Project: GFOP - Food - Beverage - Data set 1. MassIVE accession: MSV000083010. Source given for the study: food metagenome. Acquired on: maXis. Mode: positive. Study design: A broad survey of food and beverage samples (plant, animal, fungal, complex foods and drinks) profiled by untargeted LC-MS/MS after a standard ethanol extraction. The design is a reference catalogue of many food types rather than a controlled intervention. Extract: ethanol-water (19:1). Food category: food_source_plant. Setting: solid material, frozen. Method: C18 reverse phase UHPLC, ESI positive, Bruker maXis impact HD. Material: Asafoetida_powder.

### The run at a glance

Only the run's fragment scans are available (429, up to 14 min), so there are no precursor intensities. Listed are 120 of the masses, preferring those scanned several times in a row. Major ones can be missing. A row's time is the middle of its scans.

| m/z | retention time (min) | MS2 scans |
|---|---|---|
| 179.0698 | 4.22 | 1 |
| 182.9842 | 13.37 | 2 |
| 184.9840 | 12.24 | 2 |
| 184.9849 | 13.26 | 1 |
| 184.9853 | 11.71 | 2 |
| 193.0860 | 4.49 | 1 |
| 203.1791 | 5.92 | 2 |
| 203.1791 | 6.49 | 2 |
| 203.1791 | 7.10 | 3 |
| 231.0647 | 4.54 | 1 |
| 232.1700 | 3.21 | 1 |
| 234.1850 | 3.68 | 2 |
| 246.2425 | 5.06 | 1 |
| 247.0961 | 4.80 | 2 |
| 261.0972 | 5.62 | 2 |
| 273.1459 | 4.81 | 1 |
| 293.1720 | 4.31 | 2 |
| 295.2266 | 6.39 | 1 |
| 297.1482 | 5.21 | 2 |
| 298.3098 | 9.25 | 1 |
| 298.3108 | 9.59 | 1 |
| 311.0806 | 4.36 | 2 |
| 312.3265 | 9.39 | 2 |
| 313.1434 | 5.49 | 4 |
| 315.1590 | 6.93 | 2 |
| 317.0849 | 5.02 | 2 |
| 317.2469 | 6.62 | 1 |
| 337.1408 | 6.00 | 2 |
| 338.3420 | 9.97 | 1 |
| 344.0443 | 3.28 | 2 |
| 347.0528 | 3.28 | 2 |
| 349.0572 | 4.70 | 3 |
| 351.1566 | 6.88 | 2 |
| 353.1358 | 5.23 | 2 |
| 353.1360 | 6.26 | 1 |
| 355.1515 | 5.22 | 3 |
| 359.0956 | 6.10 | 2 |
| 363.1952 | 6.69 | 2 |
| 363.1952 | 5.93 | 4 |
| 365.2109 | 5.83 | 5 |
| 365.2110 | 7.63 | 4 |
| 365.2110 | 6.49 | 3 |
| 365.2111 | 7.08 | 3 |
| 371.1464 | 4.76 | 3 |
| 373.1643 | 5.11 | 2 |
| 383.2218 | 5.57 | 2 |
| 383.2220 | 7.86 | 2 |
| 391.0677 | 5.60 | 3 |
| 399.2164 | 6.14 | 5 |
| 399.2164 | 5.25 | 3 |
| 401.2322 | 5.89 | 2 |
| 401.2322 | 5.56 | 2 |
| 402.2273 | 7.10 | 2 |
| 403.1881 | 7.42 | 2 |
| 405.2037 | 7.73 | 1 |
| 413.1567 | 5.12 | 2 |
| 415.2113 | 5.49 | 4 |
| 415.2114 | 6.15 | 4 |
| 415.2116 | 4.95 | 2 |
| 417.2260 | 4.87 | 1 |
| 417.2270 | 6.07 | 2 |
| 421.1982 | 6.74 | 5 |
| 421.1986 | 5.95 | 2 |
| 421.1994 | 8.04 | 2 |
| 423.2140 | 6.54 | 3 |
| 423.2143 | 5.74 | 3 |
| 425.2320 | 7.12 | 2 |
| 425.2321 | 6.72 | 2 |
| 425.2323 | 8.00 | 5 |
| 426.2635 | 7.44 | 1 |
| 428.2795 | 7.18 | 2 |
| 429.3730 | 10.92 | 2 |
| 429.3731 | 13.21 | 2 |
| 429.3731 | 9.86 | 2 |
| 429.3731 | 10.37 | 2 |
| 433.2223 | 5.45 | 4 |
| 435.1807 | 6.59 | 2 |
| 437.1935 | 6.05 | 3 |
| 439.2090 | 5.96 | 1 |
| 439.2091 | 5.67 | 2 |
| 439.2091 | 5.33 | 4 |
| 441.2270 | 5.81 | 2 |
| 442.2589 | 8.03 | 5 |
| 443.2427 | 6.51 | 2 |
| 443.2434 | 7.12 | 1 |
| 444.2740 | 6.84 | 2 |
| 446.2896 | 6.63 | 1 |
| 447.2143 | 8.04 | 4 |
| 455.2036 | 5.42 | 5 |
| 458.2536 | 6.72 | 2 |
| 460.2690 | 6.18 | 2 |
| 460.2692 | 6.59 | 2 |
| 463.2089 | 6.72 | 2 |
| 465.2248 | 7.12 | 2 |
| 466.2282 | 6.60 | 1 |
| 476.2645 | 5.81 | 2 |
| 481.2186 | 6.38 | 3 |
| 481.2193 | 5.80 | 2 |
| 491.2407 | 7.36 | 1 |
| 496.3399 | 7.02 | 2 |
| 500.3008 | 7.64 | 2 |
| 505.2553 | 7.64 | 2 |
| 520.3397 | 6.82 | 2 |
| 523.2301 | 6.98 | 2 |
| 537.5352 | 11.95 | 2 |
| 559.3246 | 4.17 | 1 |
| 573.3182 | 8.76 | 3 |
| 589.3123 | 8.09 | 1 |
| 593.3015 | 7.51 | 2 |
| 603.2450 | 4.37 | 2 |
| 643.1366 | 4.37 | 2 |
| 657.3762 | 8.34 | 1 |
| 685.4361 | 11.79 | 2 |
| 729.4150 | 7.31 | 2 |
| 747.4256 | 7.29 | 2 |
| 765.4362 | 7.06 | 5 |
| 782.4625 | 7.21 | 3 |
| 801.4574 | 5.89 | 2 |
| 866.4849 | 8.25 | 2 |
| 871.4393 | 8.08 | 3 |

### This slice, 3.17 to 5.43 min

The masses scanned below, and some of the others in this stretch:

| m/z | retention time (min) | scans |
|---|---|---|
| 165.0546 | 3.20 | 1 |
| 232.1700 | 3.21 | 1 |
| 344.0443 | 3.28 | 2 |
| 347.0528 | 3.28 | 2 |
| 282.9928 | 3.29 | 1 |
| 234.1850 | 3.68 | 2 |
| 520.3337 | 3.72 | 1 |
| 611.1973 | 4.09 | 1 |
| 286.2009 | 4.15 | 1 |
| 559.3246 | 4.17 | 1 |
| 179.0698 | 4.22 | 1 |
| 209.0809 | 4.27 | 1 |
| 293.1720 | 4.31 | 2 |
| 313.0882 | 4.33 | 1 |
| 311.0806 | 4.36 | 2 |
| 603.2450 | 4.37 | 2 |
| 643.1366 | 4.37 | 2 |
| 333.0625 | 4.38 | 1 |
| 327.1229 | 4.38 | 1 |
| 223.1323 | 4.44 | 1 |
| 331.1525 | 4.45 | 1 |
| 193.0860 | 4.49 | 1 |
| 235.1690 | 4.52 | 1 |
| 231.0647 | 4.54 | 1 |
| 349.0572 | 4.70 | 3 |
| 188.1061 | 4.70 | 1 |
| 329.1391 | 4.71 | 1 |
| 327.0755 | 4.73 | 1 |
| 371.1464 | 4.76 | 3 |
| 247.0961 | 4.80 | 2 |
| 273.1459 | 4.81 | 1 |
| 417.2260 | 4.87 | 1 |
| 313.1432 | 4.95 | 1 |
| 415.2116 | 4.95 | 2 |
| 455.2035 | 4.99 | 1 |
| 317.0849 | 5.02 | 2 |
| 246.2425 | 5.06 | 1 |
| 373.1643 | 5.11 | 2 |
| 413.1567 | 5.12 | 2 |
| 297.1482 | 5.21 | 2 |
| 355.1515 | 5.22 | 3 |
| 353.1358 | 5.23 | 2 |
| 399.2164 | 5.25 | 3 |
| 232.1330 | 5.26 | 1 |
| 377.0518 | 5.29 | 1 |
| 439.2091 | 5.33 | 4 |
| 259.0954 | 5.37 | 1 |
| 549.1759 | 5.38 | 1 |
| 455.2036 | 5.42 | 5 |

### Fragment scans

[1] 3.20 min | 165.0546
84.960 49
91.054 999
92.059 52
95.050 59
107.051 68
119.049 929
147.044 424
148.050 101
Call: The ion is C9H9O3+. Estimated probability 1.00. Likely class: Cinnamic acids and derivatives.
Annotated peaks: 91.054 C7H7+ (loss of C2H2O3) | 95.050 C6H7O+ (loss of C3H2O2) | 119.049 C8H7O+ (loss of CH2O2) | 147.044 C9H7O2+ (loss of H2O)

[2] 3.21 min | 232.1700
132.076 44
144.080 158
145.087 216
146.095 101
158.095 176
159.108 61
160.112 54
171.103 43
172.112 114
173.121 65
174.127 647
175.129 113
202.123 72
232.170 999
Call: Tentative composition C15H22NO+. Estimated probability 0.56.
Candidates for C15H21NO [M+H]+, with the chance of each: 0.13 Rotundine A, CC(=O)CCC1Cc2c(ccnc2C)C1(C)C | 0.03 3-(2,6-dimethylphenyl)-2,2,4,5-tetramethyl-1,3-oxazole, CC1=C(C)N(c2c(C)cccc2C)C(C)(C)O1 | 0.84 none of these
Annotated peaks: 144.080 C10H10N+ (loss of C5H12O) | 160.112 C11H14N+ (loss of C4H8O) | 172.112 C12H14N+ (loss of C3H8O) | 174.127 C12H16N+ (loss of C3H6O) | 202.123 C13H16NO+ (loss of C2H6) | 232.170 precursor

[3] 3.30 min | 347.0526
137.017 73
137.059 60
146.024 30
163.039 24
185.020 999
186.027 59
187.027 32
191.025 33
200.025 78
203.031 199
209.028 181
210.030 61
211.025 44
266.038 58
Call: The ion is C18H12NaO6+. Estimated probability 0.94.
Annotated peaks: 185.020 C9H6NaO3+

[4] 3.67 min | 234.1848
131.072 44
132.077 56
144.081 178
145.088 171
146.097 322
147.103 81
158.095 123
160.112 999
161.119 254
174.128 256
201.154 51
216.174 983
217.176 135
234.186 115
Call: Tentative composition C15H24NO+. This spectrum alone may not be enough to confirm it. Estimated probability 0.80.
Annotated peaks: 145.088 C10H11N+• | 146.097 C10H12N+ (loss of C5H12O) | 160.112 C11H14N+ (loss of C4H10O) | 216.174 C15H22N+ (loss of H2O) | 234.186 precursor

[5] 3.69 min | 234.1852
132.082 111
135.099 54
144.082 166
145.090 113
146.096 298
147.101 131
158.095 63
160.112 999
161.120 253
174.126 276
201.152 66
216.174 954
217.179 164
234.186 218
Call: Tentative composition C15H24NO+. This spectrum alone may not be enough to confirm it. Estimated probability 0.84.
Annotated peaks: 146.096 C10H12N+ (loss of C5H12O) | 160.112 C11H14N+ (loss of C4H10O) | 161.120 C11H15N+• | 216.174 C15H22N+ (loss of H2O) | 234.186 precursor

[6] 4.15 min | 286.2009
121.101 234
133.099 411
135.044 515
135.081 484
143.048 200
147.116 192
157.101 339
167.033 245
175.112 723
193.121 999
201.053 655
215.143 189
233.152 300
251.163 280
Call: The ion is C15H28NO4+. Estimated probability 0.93.
Annotated peaks: 121.101 C9H13+ | 135.044 C8H7O2+ | 135.081 C9H11O+ | 143.048 C10H7O+ | 147.116 C11H15+ | 157.101 C12H13+ | 193.121 C12H17O2+ | 215.143 C15H19O+ | 233.152 C15H21O2+ (loss of 2 H2O + NH3) | 251.163 C15H23O3+ (loss of H2O + NH3)

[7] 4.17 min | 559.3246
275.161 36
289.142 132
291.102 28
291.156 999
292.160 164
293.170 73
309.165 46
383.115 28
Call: The ion is C30H48NaO8+. Estimated probability 0.94.
Annotated peaks: 291.156 C15H24NaO4+

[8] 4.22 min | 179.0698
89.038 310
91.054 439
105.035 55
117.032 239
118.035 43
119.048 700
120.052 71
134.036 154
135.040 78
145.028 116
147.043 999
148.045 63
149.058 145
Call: [M+H]+ of C10H10O3; best candidate, uncertain: Methyl 4-hydroxycinnamate, COC(=O)C=Cc1ccc(O)cc1. Estimated probability 0.64.
Candidates for C10H10O3 [M+H]+, with the chance of each: 0.64 Methyl 4-hydroxycinnamate, COC(=O)C=Cc1ccc(O)cc1 | 0.36 none of these
Annotated peaks: 89.038 C7H5+ (loss of C3H6O3) | 91.054 C7H7+ (loss of C3H4O3) | 119.048 C8H7O+ (loss of C2H4O2) | 134.036 C8H6O2+• | 145.028 C9H5O2+ | 147.043 C9H7O2+ (loss of CH4O)

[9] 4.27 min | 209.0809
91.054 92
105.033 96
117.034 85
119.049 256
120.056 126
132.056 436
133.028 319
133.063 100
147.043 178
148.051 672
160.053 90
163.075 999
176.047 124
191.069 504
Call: Putatively 3,4-Dimethoxycinnamic acid (C11H12O4, [M+H]+): COc1ccc(C=CC(=O)O)cc1OC. (Phenylpropanoids and polyketides / Cinnamic acids and derivatives).
Annotated peaks: 91.054 C7H7+ benzyl/tropylium | 105.033 C7H5O+ | 117.034 C8H5O+ (loss of C3H8O3) | 119.049 C8H7O+ (loss of C3H6O3) | 120.056 C8H8O+• | 132.056 C9H8O+• | 133.028 C8H5O2+ (loss of C3H8O2) | 147.043 C9H7O2+ coumaroyl acylium | 148.051 C9H8O2+• | 163.075 C10H11O2+ (loss of CH2O2) | 176.047 C10H8O3+•

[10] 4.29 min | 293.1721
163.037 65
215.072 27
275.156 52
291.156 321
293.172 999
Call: Tentative composition C15H26NaO4+.

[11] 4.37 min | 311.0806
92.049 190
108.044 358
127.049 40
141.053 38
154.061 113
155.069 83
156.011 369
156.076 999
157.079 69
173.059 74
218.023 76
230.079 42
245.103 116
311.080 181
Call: Likely Sulfadimethoxine, COc1cc(NS(=O)(=O)c2ccc(N)cc2)nc(OC)n1 (C12H14N4O4S, [M+H]+). Estimated probability 0.79. Likely class: Benzene and substituted derivatives.
Candidates for C12H14N4O4S [M+H]+, with the chance of each: 0.79 Sulfadimethoxine, COc1cc(NS(=O)(=O)c2ccc(N)cc2)nc(OC)n1 | 0.09 sulphamoprine, COc1cc(OC)nc(NS(=O)(=O)c2ccc(N)cc2)n1 | 0.05 Sulfadoxine, COc1ncnc(NS(=O)(=O)c2ccc(N)cc2)c1OC | 0.07 none of these
Annotated peaks: 92.049 C6H6N+ from *c1ccc(N)cc1 | 108.044 C6H6NO+ | 127.049 C5H7N2O2+ | 154.061 C6H8N3O2+ from *Nc1cc(OC)nc(OC)n1 | 156.011 C6H6NO2S+ from *S(=O)(=O)c1ccc(N)cc1 | 156.076 C6H10N3O2+ from *Nc1cc(OC)nc(OC)n1 | 218.023 C6H8N3O4S+ from *S(=O)(=O)Nc1cc(OC)nc(OC)n1 | 245.103 C12H13N4O2+ (loss of H2O2S) | 311.080 precursor

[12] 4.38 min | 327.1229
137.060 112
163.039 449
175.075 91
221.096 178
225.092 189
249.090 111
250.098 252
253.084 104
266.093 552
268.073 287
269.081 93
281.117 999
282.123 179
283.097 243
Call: The ion is C19H19O5+. Estimated probability 0.99.
Annotated peaks: 137.060 C8H9O2+ | 175.075 C11H11O2+ | 221.096 C16H13O+ | 249.090 C17H13O2+ (loss of C2H6O3) | 250.098 C17H14O2+• | 253.084 C16H13O3+ (loss of C3H6O2) | 266.093 C17H14O3+• | 268.073 C16H12O4+• | 269.081 C16H13O4+ (loss of C3H6O) | 281.117 C18H17O3+ (loss of CH2O2)

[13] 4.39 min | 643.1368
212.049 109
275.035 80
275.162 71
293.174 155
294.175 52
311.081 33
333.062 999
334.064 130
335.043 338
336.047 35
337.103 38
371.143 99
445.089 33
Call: Appears at about the same time as scan 11, and together they fit one molecule, C12H14N4O4S, as [M+H]+ there and [2M+Na]+ here. So this ion is probably C24H28N8NaO8S2+.

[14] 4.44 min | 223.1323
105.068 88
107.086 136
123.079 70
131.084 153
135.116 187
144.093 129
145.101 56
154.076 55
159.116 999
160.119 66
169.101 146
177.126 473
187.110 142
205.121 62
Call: The ion is C13H19O3+. Estimated probability 0.99.
Annotated peaks: 107.086 C8H11+ | 123.079 C8H11O+ | 131.084 C10H11+ (loss of C3H8O3) | 135.116 C10H15+ (loss of C3H4O3) | 144.093 C11H12+• | 145.101 C11H13+ (loss of C2H6O3) | 159.116 C12H15+ (loss of CH2O2 + H2O) | 169.101 C13H13+ (loss of 3 H2O) | 177.126 C12H17O+ (loss of CH2O2) | 205.121 C13H17O2+ (loss of H2O)

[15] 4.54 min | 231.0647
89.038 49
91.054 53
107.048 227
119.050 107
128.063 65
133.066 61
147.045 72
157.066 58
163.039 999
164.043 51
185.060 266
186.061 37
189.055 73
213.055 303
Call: The ion is C13H11O4+. Estimated probability 0.98.
Candidates for C13H10O4 [M+H]+, with the chance of each: 0.10 7-hydroxy-6-(3-oxobut-1-en-1-yl)-2H-chromen-2-one, CC(=O)C=Cc1cc2ccc(=O)oc2cc1O | 0.07 3-(furan-2-yl)-5-methoxy-3H-2-benzofuran-1-one, COc1ccc2c(c1)C(c1ccco1)OC2=O | 0.83 none of these
Annotated peaks: 89.038 C7H5+ | 91.054 C7H7+ | 107.048 C7H7O+ | 185.060 C12H9O2+ (loss of CH2O2) | 189.055 C11H9O3+ (loss of C2H2O) | 213.055 C13H9O3+ (loss of H2O)

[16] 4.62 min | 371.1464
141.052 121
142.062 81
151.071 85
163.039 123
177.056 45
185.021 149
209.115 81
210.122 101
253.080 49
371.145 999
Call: Tentative composition C19H24NaO6+. Estimated probability 0.85.
Annotated peaks: 141.052 C5H10NaO3+ | 185.021 C9H6NaO3+ | 209.115 C10H18NaO3+ | 371.145 precursor

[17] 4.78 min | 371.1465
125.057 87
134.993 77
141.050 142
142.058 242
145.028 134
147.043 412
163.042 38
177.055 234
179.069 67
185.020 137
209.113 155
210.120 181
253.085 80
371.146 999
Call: Likely formula C19H24O6 ([M+Na]+, ion C19H24NaO6+). Estimated probability 0.89.
Annotated peaks: 125.057 C5H10NaO2+ | 134.993 C3H3O6+ | 145.028 C9H5O2+ | 147.043 C9H7O2+ | 177.055 C10H9O3+ | 185.020 C9H6NaO3+ | 253.085 C16H13O3+ | 371.146 precursor

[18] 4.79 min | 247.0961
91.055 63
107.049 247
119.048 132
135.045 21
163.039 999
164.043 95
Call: Likely formula C14H14O4 ([M+H]+, ion C14H15O4+). Estimated probability 0.97. Likely class: Coumarins and derivatives.
Candidates for C14H14O4 [M+H]+, with the chance of each: 0.11 (2-oxochromen-7-yl) 3-methylbutanoate, CC(C)CC(=O)Oc1ccc2ccc(=O)oc2c1 | 0.89 none of these
Annotated peaks: 91.055 C7H7+ | 107.049 C7H7O+ | 119.048 C8H7O+

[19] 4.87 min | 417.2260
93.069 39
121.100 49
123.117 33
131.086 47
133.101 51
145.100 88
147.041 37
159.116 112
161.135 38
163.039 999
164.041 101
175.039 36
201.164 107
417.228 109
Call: Likely formula C24H32O6 ([M+H]+, ion C24H33O6+). Estimated probability 0.95.
Candidates for C24H32O6 [M+H]+, with the chance of each: 0.13 CC(=CCOc1ccc2ccc(=O)oc2c1)CC=CC(C)(O)CCC(O)C(C)(C)O | 0.04 CC(=CC(O)CC(C)=CCOc1ccc2ccc(=O)oc2c1)CCC(O)C(C)(C)O (in silico) | 0.83 none of these
Annotated peaks: 121.100 C9H13+ | 131.086 C10H11+ | 145.100 C11H13+ | 159.116 C12H15+ | 201.164 C15H21+ | 417.228 precursor

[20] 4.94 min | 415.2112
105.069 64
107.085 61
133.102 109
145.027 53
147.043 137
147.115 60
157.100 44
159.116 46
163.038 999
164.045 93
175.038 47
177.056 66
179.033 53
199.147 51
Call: The ion is C24H31O6+. Estimated probability 0.99.
Annotated peaks: 105.069 C8H9+ | 107.085 C8H11+ | 147.043 C9H7O2+ | 157.100 C12H13+ | 159.116 C12H15+ | 175.038 C10H7O3+ | 179.033 C9H7O4+ | 199.147 C15H19+

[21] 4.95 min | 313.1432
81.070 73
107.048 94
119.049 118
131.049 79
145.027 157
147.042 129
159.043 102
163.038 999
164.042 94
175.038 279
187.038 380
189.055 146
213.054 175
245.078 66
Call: The ion is C19H21O4+. Estimated probability 1.00.
Annotated peaks: 81.070 C6H9+ | 107.048 C7H7O+ | 119.049 C8H7O+ | 131.049 C9H7O+ | 159.043 C10H7O2+ | 175.038 C10H7O3+ | 187.038 C11H7O3+ | 189.055 C11H9O3+ | 213.054 C13H9O3+

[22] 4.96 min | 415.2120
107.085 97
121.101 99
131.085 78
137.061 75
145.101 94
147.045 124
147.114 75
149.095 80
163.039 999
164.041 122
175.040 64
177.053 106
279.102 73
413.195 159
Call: The ion is C24H31O6+. Estimated probability 0.99.
Annotated peaks: 107.085 C8H11+ | 121.101 C9H13+ | 131.085 C10H11+ | 145.101 C11H13+ | 149.095 C10H13O+

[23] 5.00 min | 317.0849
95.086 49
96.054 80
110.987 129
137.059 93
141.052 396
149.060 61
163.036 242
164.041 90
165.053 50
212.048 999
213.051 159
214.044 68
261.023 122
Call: Mass differences fit C4H8 to 261.023, C6H8O6 to 141.052. Small ions: 137.059 C8H9O2+.

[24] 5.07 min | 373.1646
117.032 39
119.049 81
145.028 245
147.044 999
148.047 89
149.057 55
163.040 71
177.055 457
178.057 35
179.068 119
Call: Tentative composition C21H25O6+. Estimated probability 0.79.
Candidates for C21H24O6 [M+H]+, with the chance of each: 0.43 COc1cc(C=CC(=O)CC(=O)C=CC2CC=C(O)C(OC)C2)ccc1O | 0.03 COC1=CC2OC(C)(C)C(O)CC2C(O)=C1C(=O)C=Cc1ccc(O)cc1 | 0.54 none of these
Annotated peaks: 119.049 C8H7O+ | 145.028 C9H5O2+ | 147.044 C9H7O2+ | 177.055 C10H9O3+

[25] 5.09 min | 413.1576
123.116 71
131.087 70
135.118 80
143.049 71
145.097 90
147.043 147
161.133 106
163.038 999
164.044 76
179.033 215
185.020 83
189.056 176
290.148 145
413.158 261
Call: Small ions: 145.097 C6H13N2O2+, 123.116 C9H15+.

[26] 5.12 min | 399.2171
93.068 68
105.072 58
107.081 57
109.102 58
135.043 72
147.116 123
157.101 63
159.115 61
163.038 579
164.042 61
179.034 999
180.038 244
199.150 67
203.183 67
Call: Tentative composition C24H31O5+. Estimated probability 0.77.
Annotated peaks: 109.102 C8H13+ | 135.043 C8H7O2+ | 147.116 C11H15+ | 157.101 C12H13+ | 159.115 C12H15+ | 179.034 C9H7O4+

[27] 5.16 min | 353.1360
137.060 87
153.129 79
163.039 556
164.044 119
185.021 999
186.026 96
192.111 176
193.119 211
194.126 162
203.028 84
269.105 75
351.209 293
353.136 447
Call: Likely formula C19H22O5 ([M+Na]+, ion C19H22NaO5+). Estimated probability 0.80.
Candidates for C19H22O5 [M+Na]+, with the chance of each: 0.13 CC(=CCOc1ccc2ccc(=O)oc2c1)CC=CC(C)(C)OO | 0.04 CC(=CCOc1ccc2ccc(=O)oc2c1)CCC(=O)C(C)(C)O | 0.83 none of these
Annotated peaks: 137.060 C8H9O2+ | 185.021 C9H6NaO3+ | 353.136 precursor

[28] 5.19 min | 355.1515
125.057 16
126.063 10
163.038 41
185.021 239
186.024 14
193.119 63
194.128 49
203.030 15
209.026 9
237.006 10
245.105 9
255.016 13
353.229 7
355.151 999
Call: [M+Na]+ of C19H24O5; best candidate, uncertain: Marmin, CC(=CCOc1ccc2ccc(=O)oc2c1)CCC(O)C(C)(C)O. Estimated probability 0.67. Likely class: Coumarins and derivatives.
Candidates for C19H24O5 [M+Na]+, with the chance of each: 0.67 Marmin, CC(=CCOc1ccc2ccc(=O)oc2c1)CCC(O)C(C)(C)O | 0.33 none of these
Annotated peaks: 125.057 C5H10NaO2+ | 185.021 C9H6NaO3+ | 193.119 C10H18NaO2+ | 203.030 C9H8NaO4+ | 355.151 precursor

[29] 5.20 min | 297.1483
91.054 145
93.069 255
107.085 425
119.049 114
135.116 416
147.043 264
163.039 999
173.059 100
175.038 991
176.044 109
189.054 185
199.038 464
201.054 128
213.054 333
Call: The ion is C19H21O3+. Estimated probability 1.00. Likely class: Prenol lipids.
Annotated peaks: 91.054 C7H7+ | 93.069 C7H9+ | 107.085 C8H11+ | 119.049 C8H7O+ | 135.116 C10H15+ | 147.043 C9H7O2+ | 173.059 C11H9O2+ | 175.038 C10H7O3+ | 189.054 C11H9O3+ | 199.038 C12H7O3+ (loss of C7H14) | 201.054 C12H9O3+ (loss of C7H12) | 213.054 C13H9O3+ (loss of C6H12)

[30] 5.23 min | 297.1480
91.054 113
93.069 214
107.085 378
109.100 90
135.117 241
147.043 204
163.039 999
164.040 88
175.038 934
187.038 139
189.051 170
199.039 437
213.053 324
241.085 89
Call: The ion is C19H21O3+. Estimated probability 1.00. Likely class: Prenol lipids.
Annotated peaks: 91.054 C7H7+ | 93.069 C7H9+ | 107.085 C8H11+ | 109.100 C8H13+ | 135.117 C10H15+ | 147.043 C9H7O2+ | 175.038 C10H7O3+ | 187.038 C11H7O3+ | 199.039 C12H7O3+ (loss of C7H14) | 213.053 C13H9O3+ (loss of C6H12) | 241.085 C15H13O3+ (loss of C4H8)

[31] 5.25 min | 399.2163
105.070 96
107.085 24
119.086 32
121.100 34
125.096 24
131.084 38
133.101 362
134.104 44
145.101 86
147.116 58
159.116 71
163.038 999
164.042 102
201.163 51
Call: Likely formula C24H30O5 ([M+H]+, ion C24H31O5+). Estimated probability 0.95. Likely class: Coumarins and derivatives.
Candidates for C24H30O5 [M+H]+, with the chance of each: 0.05 Gumosin, CC1(O)C=CC2C(C)(C)C(O)CCC2(C)C1COc1ccc2ccc(=O)oc2c1 | 0.04 C=C(C)C(CCC(C)=CCCC(C)=CCOc1ccc2ccc(=O)oc2c1)OO | 0.04 CC(=CCCC(C)=CCOc1ccc2ccc(=O)oc2c1)CC=CC(C)(C)OO | 0.87 none of these
Annotated peaks: 105.070 C8H9+ | 145.101 C11H13+ | 147.116 C11H15+ | 159.116 C12H15+ | 201.163 C15H21+

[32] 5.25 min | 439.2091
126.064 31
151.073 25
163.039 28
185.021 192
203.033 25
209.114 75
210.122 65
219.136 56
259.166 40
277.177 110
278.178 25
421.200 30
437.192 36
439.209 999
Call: Likely formula C24H32O6 ([M+Na]+, ion C24H32NaO6+). Estimated probability 0.96. Likely class: Prenol lipids.
Candidates for C24H32O6 [M+Na]+, with the chance of each: 0.13 CC(=CC(O)CC(C)=CCOc1ccc2ccc(=O)oc2c1)CCC(O)C(C)(C)O (in silico) | 0.12 CC(=CCOc1ccc2ccc(=O)oc2c1)CC=CC(C)(O)CCC(O)C(C)(C)O | 0.75 none of these
Annotated peaks: 151.073 C7H12NaO2+ | 185.021 C9H6NaO3+ | 203.033 C11H7O4+ | 209.114 C10H18NaO3+ | 219.136 C12H20NaO2+ | 259.166 C15H24NaO2+ | 277.177 C15H26NaO3+ | 439.209 precursor

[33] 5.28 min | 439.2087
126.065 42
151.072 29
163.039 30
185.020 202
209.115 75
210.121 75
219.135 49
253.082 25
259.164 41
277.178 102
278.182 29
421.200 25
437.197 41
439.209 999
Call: Likely formula C24H32O6 ([M+Na]+, ion C24H32NaO6+). Estimated probability 0.96. Likely class: Prenol lipids.
Candidates for C24H32O6 [M+Na]+, with the chance of each: 0.13 CC(=CC(O)CC(C)=CCOc1ccc2ccc(=O)oc2c1)CCC(O)C(C)(C)O (in silico) | 0.12 CC(=CCOc1ccc2ccc(=O)oc2c1)CC=CC(C)(O)CCC(O)C(C)(C)O | 0.75 none of these
Annotated peaks: 151.072 C7H12NaO2+ | 185.020 C9H6NaO3+ | 209.115 C10H18NaO3+ | 219.135 C12H20NaO2+ | 253.082 C14H14NaO3+ | 277.178 C15H26NaO3+ | 439.209 precursor

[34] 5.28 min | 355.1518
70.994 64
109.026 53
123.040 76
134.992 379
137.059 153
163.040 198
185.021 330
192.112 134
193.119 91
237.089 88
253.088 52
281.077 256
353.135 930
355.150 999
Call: Tentative composition C19H24NaO5+.

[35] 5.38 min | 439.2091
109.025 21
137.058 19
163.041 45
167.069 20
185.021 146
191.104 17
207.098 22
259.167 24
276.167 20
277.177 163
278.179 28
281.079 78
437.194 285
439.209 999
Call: Likely formula C24H32O6 ([M+Na]+, ion C24H32NaO6+).

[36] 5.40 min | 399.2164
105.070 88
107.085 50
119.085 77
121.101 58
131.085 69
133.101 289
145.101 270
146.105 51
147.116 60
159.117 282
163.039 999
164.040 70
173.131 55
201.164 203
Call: Likely formula C24H30O5 ([M+H]+, ion C24H31O5+). Estimated probability 0.94. Likely class: Coumarins and derivatives.
Candidates for C24H30O5 [M+H]+, with the chance of each: 0.05 Gumosin, CC1(O)C=CC2C(C)(C)C(O)CCC2(C)C1COc1ccc2ccc(=O)oc2c1 | 0.04 C=C(C)C(CCC(C)=CCCC(C)=CCOc1ccc2ccc(=O)oc2c1)OO | 0.04 CC(=CCCC(C)=CCOc1ccc2ccc(=O)oc2c1)CC=CC(C)(C)OO | 0.87 none of these
Annotated peaks: 105.070 C8H9+ | 107.085 C8H11+ | 119.085 C9H11+ | 121.101 C9H13+ | 131.085 C10H11+ | 145.101 C11H13+ | 147.116 C11H15+ | 159.117 C12H15+ | 173.131 C13H17+ | 201.164 C15H21+

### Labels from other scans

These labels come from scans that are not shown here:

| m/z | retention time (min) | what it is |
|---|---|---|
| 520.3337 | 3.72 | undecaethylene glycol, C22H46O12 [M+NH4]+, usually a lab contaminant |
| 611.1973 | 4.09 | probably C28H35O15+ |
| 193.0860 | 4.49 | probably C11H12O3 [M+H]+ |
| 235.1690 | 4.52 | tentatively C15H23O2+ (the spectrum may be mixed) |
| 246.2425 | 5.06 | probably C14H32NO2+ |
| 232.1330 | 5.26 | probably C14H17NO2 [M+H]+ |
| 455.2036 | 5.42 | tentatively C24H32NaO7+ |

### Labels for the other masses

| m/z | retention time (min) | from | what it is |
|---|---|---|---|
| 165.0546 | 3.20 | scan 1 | C9H9O3+ |
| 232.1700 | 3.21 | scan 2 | tentatively C15H22NO+ |
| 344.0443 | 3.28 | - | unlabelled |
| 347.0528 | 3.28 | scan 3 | C18H12NaO6+ |
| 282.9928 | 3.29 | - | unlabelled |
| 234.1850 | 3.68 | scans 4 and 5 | tentatively C15H24NO+ |
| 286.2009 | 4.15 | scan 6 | C15H28NO4+ |
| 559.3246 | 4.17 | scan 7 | C30H48NaO8+ |
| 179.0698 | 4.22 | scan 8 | tentatively Methyl 4-hydroxycinnamate, C10H10O3 [M+H]+ |
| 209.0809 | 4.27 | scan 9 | putatively 3,4-Dimethoxycinnamic acid, C11H12O4 [M+H]+ |
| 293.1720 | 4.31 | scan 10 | tentatively C15H26NaO4+ |
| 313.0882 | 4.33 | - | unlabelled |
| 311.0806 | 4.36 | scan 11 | likely Sulfadimethoxine, C12H14N4O4S [M+H]+, often an added standard |
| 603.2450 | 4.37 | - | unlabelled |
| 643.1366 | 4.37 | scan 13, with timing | probably [2M+Na]+ of the molecule that gives 311.0806 (likely Sulfadimethoxine), often an added standard |
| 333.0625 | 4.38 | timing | probably [M+Na]+ of the molecule that gives 311.0806 (likely Sulfadimethoxine), often an added standard |
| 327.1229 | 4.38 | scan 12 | C19H19O5+ |
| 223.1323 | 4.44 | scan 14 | C13H19O3+ |
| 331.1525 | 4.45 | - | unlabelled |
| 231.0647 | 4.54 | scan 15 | C13H11O4+ |
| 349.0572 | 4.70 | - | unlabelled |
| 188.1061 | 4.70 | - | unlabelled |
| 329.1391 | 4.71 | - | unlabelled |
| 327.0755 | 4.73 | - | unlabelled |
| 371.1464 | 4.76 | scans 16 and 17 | probably C19H24O6 [M+Na]+ |
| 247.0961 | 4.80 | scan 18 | probably C14H14O4 [M+H]+ |
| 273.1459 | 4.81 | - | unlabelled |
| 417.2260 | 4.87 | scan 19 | probably C24H32O6 [M+H]+ |
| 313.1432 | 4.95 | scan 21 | C19H21O4+ |
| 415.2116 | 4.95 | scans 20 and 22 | C24H31O6+ |
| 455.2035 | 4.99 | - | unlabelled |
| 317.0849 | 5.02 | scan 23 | unlabelled |
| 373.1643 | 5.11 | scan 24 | tentatively C21H25O6+ |
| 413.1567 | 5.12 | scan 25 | unlabelled |
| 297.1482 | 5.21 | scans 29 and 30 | C19H21O3+ |
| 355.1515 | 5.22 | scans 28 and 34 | tentatively Marmin, C19H24O5 [M+Na]+ |
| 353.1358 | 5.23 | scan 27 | probably C19H22O5 [M+Na]+ |
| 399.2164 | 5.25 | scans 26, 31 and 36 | probably C24H30O5 [M+H]+ |
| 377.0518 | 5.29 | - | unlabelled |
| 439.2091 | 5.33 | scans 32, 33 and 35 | probably C24H32O6 [M+Na]+ |
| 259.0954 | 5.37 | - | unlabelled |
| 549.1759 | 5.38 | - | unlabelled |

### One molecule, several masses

- At 4.36 min, 3 masses probably come from one molecule, likely Sulfadimethoxine (C12H14N4O4S), often an added standard: 311.0806 [M+H]+, 333.0625 [M+Na]+ and 643.1366 [2M+Na]+.